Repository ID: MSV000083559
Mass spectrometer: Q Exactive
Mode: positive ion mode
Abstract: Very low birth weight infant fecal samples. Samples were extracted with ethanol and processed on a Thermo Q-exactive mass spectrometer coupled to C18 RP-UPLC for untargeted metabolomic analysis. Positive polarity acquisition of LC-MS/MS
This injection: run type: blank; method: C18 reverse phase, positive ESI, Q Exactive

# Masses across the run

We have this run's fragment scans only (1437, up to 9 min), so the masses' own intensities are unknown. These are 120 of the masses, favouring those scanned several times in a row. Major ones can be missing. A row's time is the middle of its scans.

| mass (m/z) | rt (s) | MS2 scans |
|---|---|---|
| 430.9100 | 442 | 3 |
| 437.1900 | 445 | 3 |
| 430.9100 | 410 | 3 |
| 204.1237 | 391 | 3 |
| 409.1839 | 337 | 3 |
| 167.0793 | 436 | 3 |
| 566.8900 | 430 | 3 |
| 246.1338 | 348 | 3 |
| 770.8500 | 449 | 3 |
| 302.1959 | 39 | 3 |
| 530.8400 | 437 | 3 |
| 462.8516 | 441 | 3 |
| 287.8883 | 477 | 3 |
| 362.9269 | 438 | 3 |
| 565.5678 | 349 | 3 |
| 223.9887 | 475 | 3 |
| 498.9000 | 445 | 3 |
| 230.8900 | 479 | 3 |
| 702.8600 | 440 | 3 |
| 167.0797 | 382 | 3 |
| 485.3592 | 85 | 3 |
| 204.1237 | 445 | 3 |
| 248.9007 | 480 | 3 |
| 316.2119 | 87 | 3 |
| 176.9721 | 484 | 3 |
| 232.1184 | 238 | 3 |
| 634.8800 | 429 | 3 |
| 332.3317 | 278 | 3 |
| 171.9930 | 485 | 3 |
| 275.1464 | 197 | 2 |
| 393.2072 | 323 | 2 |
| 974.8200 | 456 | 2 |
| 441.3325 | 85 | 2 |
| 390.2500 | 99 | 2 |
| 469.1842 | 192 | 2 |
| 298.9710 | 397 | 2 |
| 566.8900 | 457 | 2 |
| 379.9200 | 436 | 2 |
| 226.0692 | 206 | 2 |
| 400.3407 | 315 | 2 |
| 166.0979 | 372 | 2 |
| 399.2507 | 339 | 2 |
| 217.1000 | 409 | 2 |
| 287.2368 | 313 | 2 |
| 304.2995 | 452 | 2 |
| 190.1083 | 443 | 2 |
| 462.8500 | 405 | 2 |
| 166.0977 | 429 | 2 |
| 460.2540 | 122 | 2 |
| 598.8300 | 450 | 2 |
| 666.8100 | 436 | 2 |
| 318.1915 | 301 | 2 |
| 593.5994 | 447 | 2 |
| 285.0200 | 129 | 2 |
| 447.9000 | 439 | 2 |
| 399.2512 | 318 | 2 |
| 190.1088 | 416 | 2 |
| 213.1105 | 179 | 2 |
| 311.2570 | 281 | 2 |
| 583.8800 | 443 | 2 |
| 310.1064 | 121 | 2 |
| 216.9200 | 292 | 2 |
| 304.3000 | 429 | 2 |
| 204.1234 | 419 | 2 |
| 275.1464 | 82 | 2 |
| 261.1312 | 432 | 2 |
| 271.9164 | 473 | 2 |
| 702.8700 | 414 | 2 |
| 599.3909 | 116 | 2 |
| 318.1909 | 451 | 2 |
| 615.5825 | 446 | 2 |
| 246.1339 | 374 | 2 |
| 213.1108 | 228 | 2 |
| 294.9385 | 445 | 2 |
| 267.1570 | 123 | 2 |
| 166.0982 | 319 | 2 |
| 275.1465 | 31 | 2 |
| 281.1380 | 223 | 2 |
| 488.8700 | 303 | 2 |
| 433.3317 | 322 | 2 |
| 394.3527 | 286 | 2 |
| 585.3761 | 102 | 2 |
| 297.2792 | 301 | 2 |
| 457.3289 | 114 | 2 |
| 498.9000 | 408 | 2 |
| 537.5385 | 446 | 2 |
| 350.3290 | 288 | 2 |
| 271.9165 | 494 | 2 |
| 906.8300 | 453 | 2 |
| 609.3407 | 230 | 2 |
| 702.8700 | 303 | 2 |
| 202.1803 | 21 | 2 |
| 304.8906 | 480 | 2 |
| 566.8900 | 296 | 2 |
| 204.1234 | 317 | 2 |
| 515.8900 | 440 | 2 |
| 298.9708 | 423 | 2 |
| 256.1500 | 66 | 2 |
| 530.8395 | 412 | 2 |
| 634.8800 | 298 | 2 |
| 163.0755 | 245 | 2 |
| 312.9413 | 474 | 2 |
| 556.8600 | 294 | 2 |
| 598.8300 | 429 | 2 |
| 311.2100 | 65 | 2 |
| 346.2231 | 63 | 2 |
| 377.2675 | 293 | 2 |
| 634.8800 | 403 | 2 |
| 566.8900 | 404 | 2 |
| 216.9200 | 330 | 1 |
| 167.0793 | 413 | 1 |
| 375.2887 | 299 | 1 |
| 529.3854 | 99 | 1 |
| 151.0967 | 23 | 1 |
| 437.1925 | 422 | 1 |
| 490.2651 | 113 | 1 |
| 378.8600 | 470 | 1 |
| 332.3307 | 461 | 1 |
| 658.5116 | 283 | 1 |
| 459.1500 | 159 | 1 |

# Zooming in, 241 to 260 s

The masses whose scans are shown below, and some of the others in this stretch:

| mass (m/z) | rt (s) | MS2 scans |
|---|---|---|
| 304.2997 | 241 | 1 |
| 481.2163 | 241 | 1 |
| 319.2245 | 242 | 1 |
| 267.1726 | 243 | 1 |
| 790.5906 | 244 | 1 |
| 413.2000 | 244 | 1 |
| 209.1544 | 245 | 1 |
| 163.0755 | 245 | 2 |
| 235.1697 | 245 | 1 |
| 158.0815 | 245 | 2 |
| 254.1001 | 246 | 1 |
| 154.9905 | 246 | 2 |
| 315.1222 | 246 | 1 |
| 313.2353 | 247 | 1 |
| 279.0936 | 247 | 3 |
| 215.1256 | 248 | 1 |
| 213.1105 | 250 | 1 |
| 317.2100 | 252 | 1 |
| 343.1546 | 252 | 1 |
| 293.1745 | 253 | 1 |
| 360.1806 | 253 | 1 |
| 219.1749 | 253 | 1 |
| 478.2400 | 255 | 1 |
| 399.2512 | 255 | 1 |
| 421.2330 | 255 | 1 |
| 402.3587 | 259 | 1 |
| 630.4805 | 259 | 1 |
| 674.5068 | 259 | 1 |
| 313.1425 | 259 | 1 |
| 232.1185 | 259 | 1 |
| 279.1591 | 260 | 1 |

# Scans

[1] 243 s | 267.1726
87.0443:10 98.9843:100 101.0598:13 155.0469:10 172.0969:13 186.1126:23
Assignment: [M+H]+ of C12H27O4P; best candidate, uncertain: Tributyl phosphate, CCCCOP(=O)(OCCCC)OCCCC. Confidence 0.65. Likely class: Organic phosphoric acids and derivatives.
Peak formulas, by exact mass:
m/z 155.0469 C4H12O4P+
m/z 98.9843 H4O4P+
Candidates for C12H27O4P [M+H]+, with the chance of each:
Tributyl phosphate, CCCCOP(=O)(OCCCC)OCCCC: 65%
Triisobutyl phosphate, CC(C)COP(=O)(OCC(C)C)OCC(C)C: 4%
other: 31%

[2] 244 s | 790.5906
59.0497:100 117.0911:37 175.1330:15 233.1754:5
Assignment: [M+NH4]+ of C39H80O14, probably CC(O)COC(C)COC(C)COC(C)COC(C)COC(C)COC(C)COC(C)COC(C)COC(C)COC(C)COC(C)COC(C)CO. Confidence 0.77. Likely class: Organooxygen compounds.
Peak formulas, by exact mass:
m/z 233.1754 C12H25O4+
m/z 175.1330 C9H19O3+
m/z 117.0911 C6H13O2+
m/z 59.0497 C3H7O+
Candidates for C39H80O14 [M+NH4]+, with the chance of each:
CC(O)COC(C)COC(C)COC(C)COC(C)COC(C)COC(C)COC(C)COC(C)COC(C)COC(C)COC(C)COC(C)CO: 77%
other: 23%

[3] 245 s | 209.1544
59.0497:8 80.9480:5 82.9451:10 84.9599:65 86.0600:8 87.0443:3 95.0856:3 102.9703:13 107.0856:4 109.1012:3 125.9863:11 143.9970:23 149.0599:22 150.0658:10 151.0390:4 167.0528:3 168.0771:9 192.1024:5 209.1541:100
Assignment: Ion formula probably C13H21O2+. A better scan would help confirm this. Some main peaks are unassigned, so the spectrum may be mixed.

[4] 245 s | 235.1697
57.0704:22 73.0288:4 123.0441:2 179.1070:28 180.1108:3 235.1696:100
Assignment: [M+H]+ of C15H22O2, probably 3,5-Ditert-butyl-4-hydroxybenzaldehyde, CC(C)(C)c1cc(C=O)cc(C(C)(C)C)c1O. Confidence 0.87.
Peak formulas, by exact mass:
m/z 235.1696 precursor
m/z 179.1070 C11H15O2+ (*c1cc(C=O)cc(C(C)(C)C)c1O)
m/z 123.0441 C7H7O2+
m/z 73.0288 C3H5O2+
m/z 57.0704 C4H9+ (*C(C)(C)C)
Candidates for C15H22O2 [M+H]+, with the chance of each:
3,5-Ditert-butyl-4-hydroxybenzaldehyde, CC(C)(C)c1cc(C=O)cc(C(C)(C)C)c1O: 87%
3,5-Di-tert-butylsalicylaldehyde, CC(C)(C)c1cc(C=O)c(O)c(C(C)(C)C)c1: 6%
other: 7%

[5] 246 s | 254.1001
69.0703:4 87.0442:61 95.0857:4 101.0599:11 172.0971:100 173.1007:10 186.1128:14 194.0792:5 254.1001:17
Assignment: [M+Na]+ of C10H17NO5; best candidate, uncertain: 2-[acetyl(2-acetyloxyethyl)amino]ethyl acetate, CC(=O)OCCN(CCOC(C)=O)C(C)=O. Confidence 0.64. Likely class: Carboxylic acids and derivatives.
Peak formulas, by exact mass:
m/z 254.1001 precursor
m/z 194.0792 C8H13NNaO3+ (loss of C2H4O2)
m/z 186.1128 C9H16NO3+ (loss of CHNaO2)
m/z 172.0971 C8H14NO3+ (loss of C2H3NaO2)
m/z 101.0599 C5H9O2+
m/z 95.0857 C7H11+
m/z 87.0442 C4H7O2+
m/z 69.0703 C5H9+
Candidates for C10H17NO5 [M+Na]+, with the chance of each:
2-[acetyl(2-acetyloxyethyl)amino]ethyl acetate, CC(=O)OCCN(CCOC(C)=O)C(C)=O: 64%
other: 36%

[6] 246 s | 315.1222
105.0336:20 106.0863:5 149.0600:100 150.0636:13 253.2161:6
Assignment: [M+H]+ of C18H18O5, probably Diethylene glycol dibenzoate, O=C(OCCOCCOC(=O)c1ccccc1)c1ccccc1. Confidence 0.84.
Peak formulas, by exact mass:
m/z 149.0600 C9H9O2+ (*CCOC(=O)c1ccccc1)
m/z 105.0336 C7H5O+ benzoyl
Candidates for C18H18O5 [M+H]+, with the chance of each:
Diethylene glycol dibenzoate, O=C(OCCOCCOC(=O)c1ccccc1)c1ccccc1: 84%
other: 16%

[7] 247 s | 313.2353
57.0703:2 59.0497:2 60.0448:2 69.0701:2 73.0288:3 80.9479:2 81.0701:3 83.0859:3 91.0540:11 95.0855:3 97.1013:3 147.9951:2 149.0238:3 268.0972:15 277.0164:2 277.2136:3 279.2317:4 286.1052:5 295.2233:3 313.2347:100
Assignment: Likely formula C16H34O4 ([M+Na]+, ion C16H34NaO4+). Another ion of the same compound would help confirm this. Confidence 0.85.
Peak formulas, by exact mass:
m/z 313.2347 precursor
m/z 295.2233 C16H32NaO3+ (loss of H2O)
m/z 97.1013 C7H13+
m/z 95.0855 C7H11+
m/z 91.0540 C7H7+
m/z 83.0859 C6H11+
m/z 81.0701 C6H9+
m/z 73.0288 C3H5O2+
m/z 69.0701 C5H9+
m/z 59.0497 C3H7O+
m/z 57.0703 C4H9+

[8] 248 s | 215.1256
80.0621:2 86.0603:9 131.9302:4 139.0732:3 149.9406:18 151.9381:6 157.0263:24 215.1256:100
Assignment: Ion formula probably C9H20NaO4+. Possibly formed in the source.

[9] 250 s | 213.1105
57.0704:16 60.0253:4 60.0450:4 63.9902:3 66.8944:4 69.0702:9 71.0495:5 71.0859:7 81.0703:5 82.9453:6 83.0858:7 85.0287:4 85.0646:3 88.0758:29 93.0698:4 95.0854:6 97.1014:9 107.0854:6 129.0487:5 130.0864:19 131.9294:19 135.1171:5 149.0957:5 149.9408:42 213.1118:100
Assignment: Likely inorganic or metal-containing ion. A better scan would help confirm this. Confidence 0.76.

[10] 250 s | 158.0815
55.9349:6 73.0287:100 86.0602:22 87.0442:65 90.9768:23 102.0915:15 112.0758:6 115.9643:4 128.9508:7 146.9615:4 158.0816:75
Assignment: Ion formula probably C7H12NO3+. Confidence 0.81.
Peak formulas, by exact mass:
m/z 158.0816 precursor
m/z 112.0758 C6H10NO+ (loss of CH2O2)
m/z 102.0915 C5H12NO+ (loss of C2O2)
m/z 87.0442 C4H7O2+ (loss of C3H5NO)
m/z 86.0602 C4H8NO+ (loss of C3H4O2)
m/z 73.0287 C3H5O2+ (loss of C4H7NO)

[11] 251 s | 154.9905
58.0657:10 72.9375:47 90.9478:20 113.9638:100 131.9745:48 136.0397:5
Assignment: Likely inorganic or metal-containing ion. Confidence 0.80.

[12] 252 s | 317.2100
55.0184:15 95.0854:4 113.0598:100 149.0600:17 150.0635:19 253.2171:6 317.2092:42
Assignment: Ion formula probably C20H29O3+. A better scan would help confirm this. Confidence 0.72.
Peak formulas, by exact mass:
m/z 317.2092 precursor
m/z 149.0600 C9H9O2+
m/z 113.0598 C6H9O2+
m/z 95.0854 C7H11+
m/z 55.0184 C3H3O+

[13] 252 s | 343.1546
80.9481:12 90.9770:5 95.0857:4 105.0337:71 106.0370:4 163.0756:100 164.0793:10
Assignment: [M+H]+ of C20H22O5; best candidate, uncertain: Di(propylene glycol) dibenzoate, CC(COCC(C)OC(=O)c1ccccc1)OC(=O)c1ccccc1. Confidence 0.60. Likely class: Benzene and substituted derivatives.
Peak formulas, by exact mass:
m/z 163.0756 C10H11O2+
m/z 105.0337 C7H5O+
m/z 95.0857 C7H11+
Candidates for C20H22O5 [M+H]+, with the chance of each:
Di(propylene glycol) dibenzoate, CC(COCC(C)OC(=O)c1ccccc1)OC(=O)c1ccccc1: 60%
2-(2-benzoyloxypropoxy)propyl benzoate, CC(COC(=O)c1ccccc1)OCC(C)OC(=O)c1ccccc1: 11%
3-(3-benzoyloxypropoxy)propyl benzoate, O=C(OCCCOCCCOC(=O)c1ccccc1)c1ccccc1: 10%
2-(1-benzoyloxypropan-2-yloxy)propyl benzoate, CC(COC(=O)c1ccccc1)OC(C)COC(=O)c1ccccc1: 9%
other: 10%

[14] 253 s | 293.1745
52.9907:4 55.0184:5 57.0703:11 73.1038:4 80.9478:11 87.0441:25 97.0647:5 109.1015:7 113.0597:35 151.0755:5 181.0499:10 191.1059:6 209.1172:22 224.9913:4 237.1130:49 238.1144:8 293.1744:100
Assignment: Ion formula probably C17H25O4+. Confidence 0.73.
Peak formulas, by exact mass:
m/z 293.1744 precursor
m/z 237.1130 C13H17O4+ (loss of C4H8)
m/z 209.1172 C12H17O3+ (loss of C5H8O)
m/z 191.1059 C12H15O2+
m/z 181.0499 C9H9O4+
m/z 151.0755 C9H11O2+
m/z 113.0597 C6H9O2+
m/z 109.1015 C8H13+
m/z 97.0647 C6H9O+
m/z 87.0441 C4H7O2+
m/z 57.0703 C4H9+
m/z 55.0184 C3H3O+

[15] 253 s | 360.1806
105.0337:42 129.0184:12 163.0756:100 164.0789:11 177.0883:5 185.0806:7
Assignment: [M+NH4]+ of C20H22O5; best candidate, uncertain: Di(propylene glycol) dibenzoate, CC(COCC(C)OC(=O)c1ccccc1)OC(=O)c1ccccc1. Confidence 0.62. Likely class: Benzene and substituted derivatives.
Peak formulas, by exact mass:
m/z 185.0806 C9H13O4+
m/z 163.0756 C10H11O2+
m/z 129.0184 C5H5O4+
m/z 105.0337 C7H5O+
Candidates for C20H22O5 [M+NH4]+, with the chance of each:
Di(propylene glycol) dibenzoate, CC(COCC(C)OC(=O)c1ccccc1)OC(=O)c1ccccc1: 62%
2-(2-benzoyloxypropoxy)propyl benzoate, CC(COC(=O)c1ccccc1)OCC(C)OC(=O)c1ccccc1: 14%
2-(1-benzoyloxypropan-2-yloxy)propyl benzoate, CC(COC(=O)c1ccccc1)OC(C)COC(=O)c1ccccc1: 6%
3-(3-benzoyloxypropoxy)propyl benzoate, O=C(OCCCOCCCOC(=O)c1ccccc1)c1ccccc1: 4%
other: 14%

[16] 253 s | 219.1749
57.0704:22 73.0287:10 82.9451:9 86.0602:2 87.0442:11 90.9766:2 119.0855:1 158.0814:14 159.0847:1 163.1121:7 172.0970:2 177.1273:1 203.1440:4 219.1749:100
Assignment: Likely formula C15H22O ([M+H]+, ion C15H23O+).

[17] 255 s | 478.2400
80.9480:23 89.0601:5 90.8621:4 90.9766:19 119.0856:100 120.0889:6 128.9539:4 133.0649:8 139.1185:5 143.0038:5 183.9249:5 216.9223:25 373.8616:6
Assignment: Small ions: 119.0856 C9H11+, 89.0601 C4H9O2+.

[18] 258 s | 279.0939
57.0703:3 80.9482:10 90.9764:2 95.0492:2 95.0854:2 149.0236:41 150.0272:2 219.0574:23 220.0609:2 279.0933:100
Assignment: The ion is C18H16OP+.

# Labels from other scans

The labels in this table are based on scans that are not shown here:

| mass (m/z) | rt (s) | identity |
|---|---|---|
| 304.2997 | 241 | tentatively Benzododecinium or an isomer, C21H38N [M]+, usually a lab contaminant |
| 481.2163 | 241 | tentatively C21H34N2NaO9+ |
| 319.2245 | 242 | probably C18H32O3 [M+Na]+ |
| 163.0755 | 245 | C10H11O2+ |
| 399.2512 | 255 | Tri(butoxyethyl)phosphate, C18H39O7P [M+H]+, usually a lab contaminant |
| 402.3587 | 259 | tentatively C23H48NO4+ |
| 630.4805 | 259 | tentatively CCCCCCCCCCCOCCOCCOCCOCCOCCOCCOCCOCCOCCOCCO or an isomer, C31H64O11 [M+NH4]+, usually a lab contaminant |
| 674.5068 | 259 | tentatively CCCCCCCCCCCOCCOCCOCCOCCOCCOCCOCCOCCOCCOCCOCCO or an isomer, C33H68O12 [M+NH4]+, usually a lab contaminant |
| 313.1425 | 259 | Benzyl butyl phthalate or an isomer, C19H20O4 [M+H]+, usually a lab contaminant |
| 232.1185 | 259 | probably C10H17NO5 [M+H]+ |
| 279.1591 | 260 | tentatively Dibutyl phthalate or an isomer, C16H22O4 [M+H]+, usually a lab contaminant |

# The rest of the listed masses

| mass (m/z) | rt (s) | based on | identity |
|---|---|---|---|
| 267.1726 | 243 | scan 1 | tentatively Tributyl phosphate, C12H27O4P [M+H]+, usually a lab contaminant |
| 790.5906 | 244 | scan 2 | likely CC(O)COC(C)COC(C)COC(C)COC(C)COC(C)COC(C)COC(C)COC(C)COC(C)COC(C)COC(C)COC(C)CO, C39H80O14 [M+NH4]+, usually a lab contaminant |
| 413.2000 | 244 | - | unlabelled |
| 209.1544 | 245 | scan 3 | tentatively C13H21O2+ (the spectrum may be mixed) |
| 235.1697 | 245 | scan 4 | likely 3,5-Ditert-butyl-4-hydroxybenzaldehyde, C15H22O2 [M+H]+, usually a lab contaminant |
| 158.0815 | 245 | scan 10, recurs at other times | tentatively C7H12NO3+ (perhaps background, or a peak's tail) |
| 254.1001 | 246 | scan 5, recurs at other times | tentatively 2-[acetyl(2-acetyloxyethyl)amino]ethyl acetate, C10H17NO5 [M+Na]+, usually a lab contaminant (perhaps background, or a peak's tail) |
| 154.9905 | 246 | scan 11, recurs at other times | probably an inorganic or metal-containing ion (perhaps background, or a peak's tail) |
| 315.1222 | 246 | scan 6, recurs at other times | likely Diethylene glycol dibenzoate, C18H18O5 [M+H]+, usually a lab contaminant (perhaps background, or a peak's tail) |
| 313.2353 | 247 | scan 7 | probably C16H34O4 [M+Na]+ |
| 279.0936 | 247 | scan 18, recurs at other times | probably C18H16OP+ (perhaps background, or a peak's tail) |
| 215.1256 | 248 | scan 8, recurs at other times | tentatively C9H20NaO4+ (perhaps background, or a peak's tail) |
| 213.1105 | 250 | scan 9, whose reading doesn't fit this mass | unlabelled |
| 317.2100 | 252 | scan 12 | tentatively C20H29O3+ |
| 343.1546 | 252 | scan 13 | tentatively Di(propylene glycol) dibenzoate, C20H22O5 [M+H]+, usually a lab contaminant |
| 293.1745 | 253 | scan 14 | tentatively C17H25O4+ |
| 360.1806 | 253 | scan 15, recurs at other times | tentatively Di(propylene glycol) dibenzoate, C20H22O5 [M+NH4]+, usually a lab contaminant (perhaps background, or a peak's tail) |
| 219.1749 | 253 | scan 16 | probably C15H22O [M+H]+ |
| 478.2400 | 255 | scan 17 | unlabelled |
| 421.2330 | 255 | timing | probably [M+Na]+ of the molecule that gives 399.2512 (Tri(butoxyethyl)phosphate), usually a lab contaminant |

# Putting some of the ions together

- At 255 s, 2 masses probably come from one molecule, Tri(butoxyethyl)phosphate (C18H39O7P), usually a lab contaminant: 399.2512 [M+H]+ and 421.2330 [M+Na]+.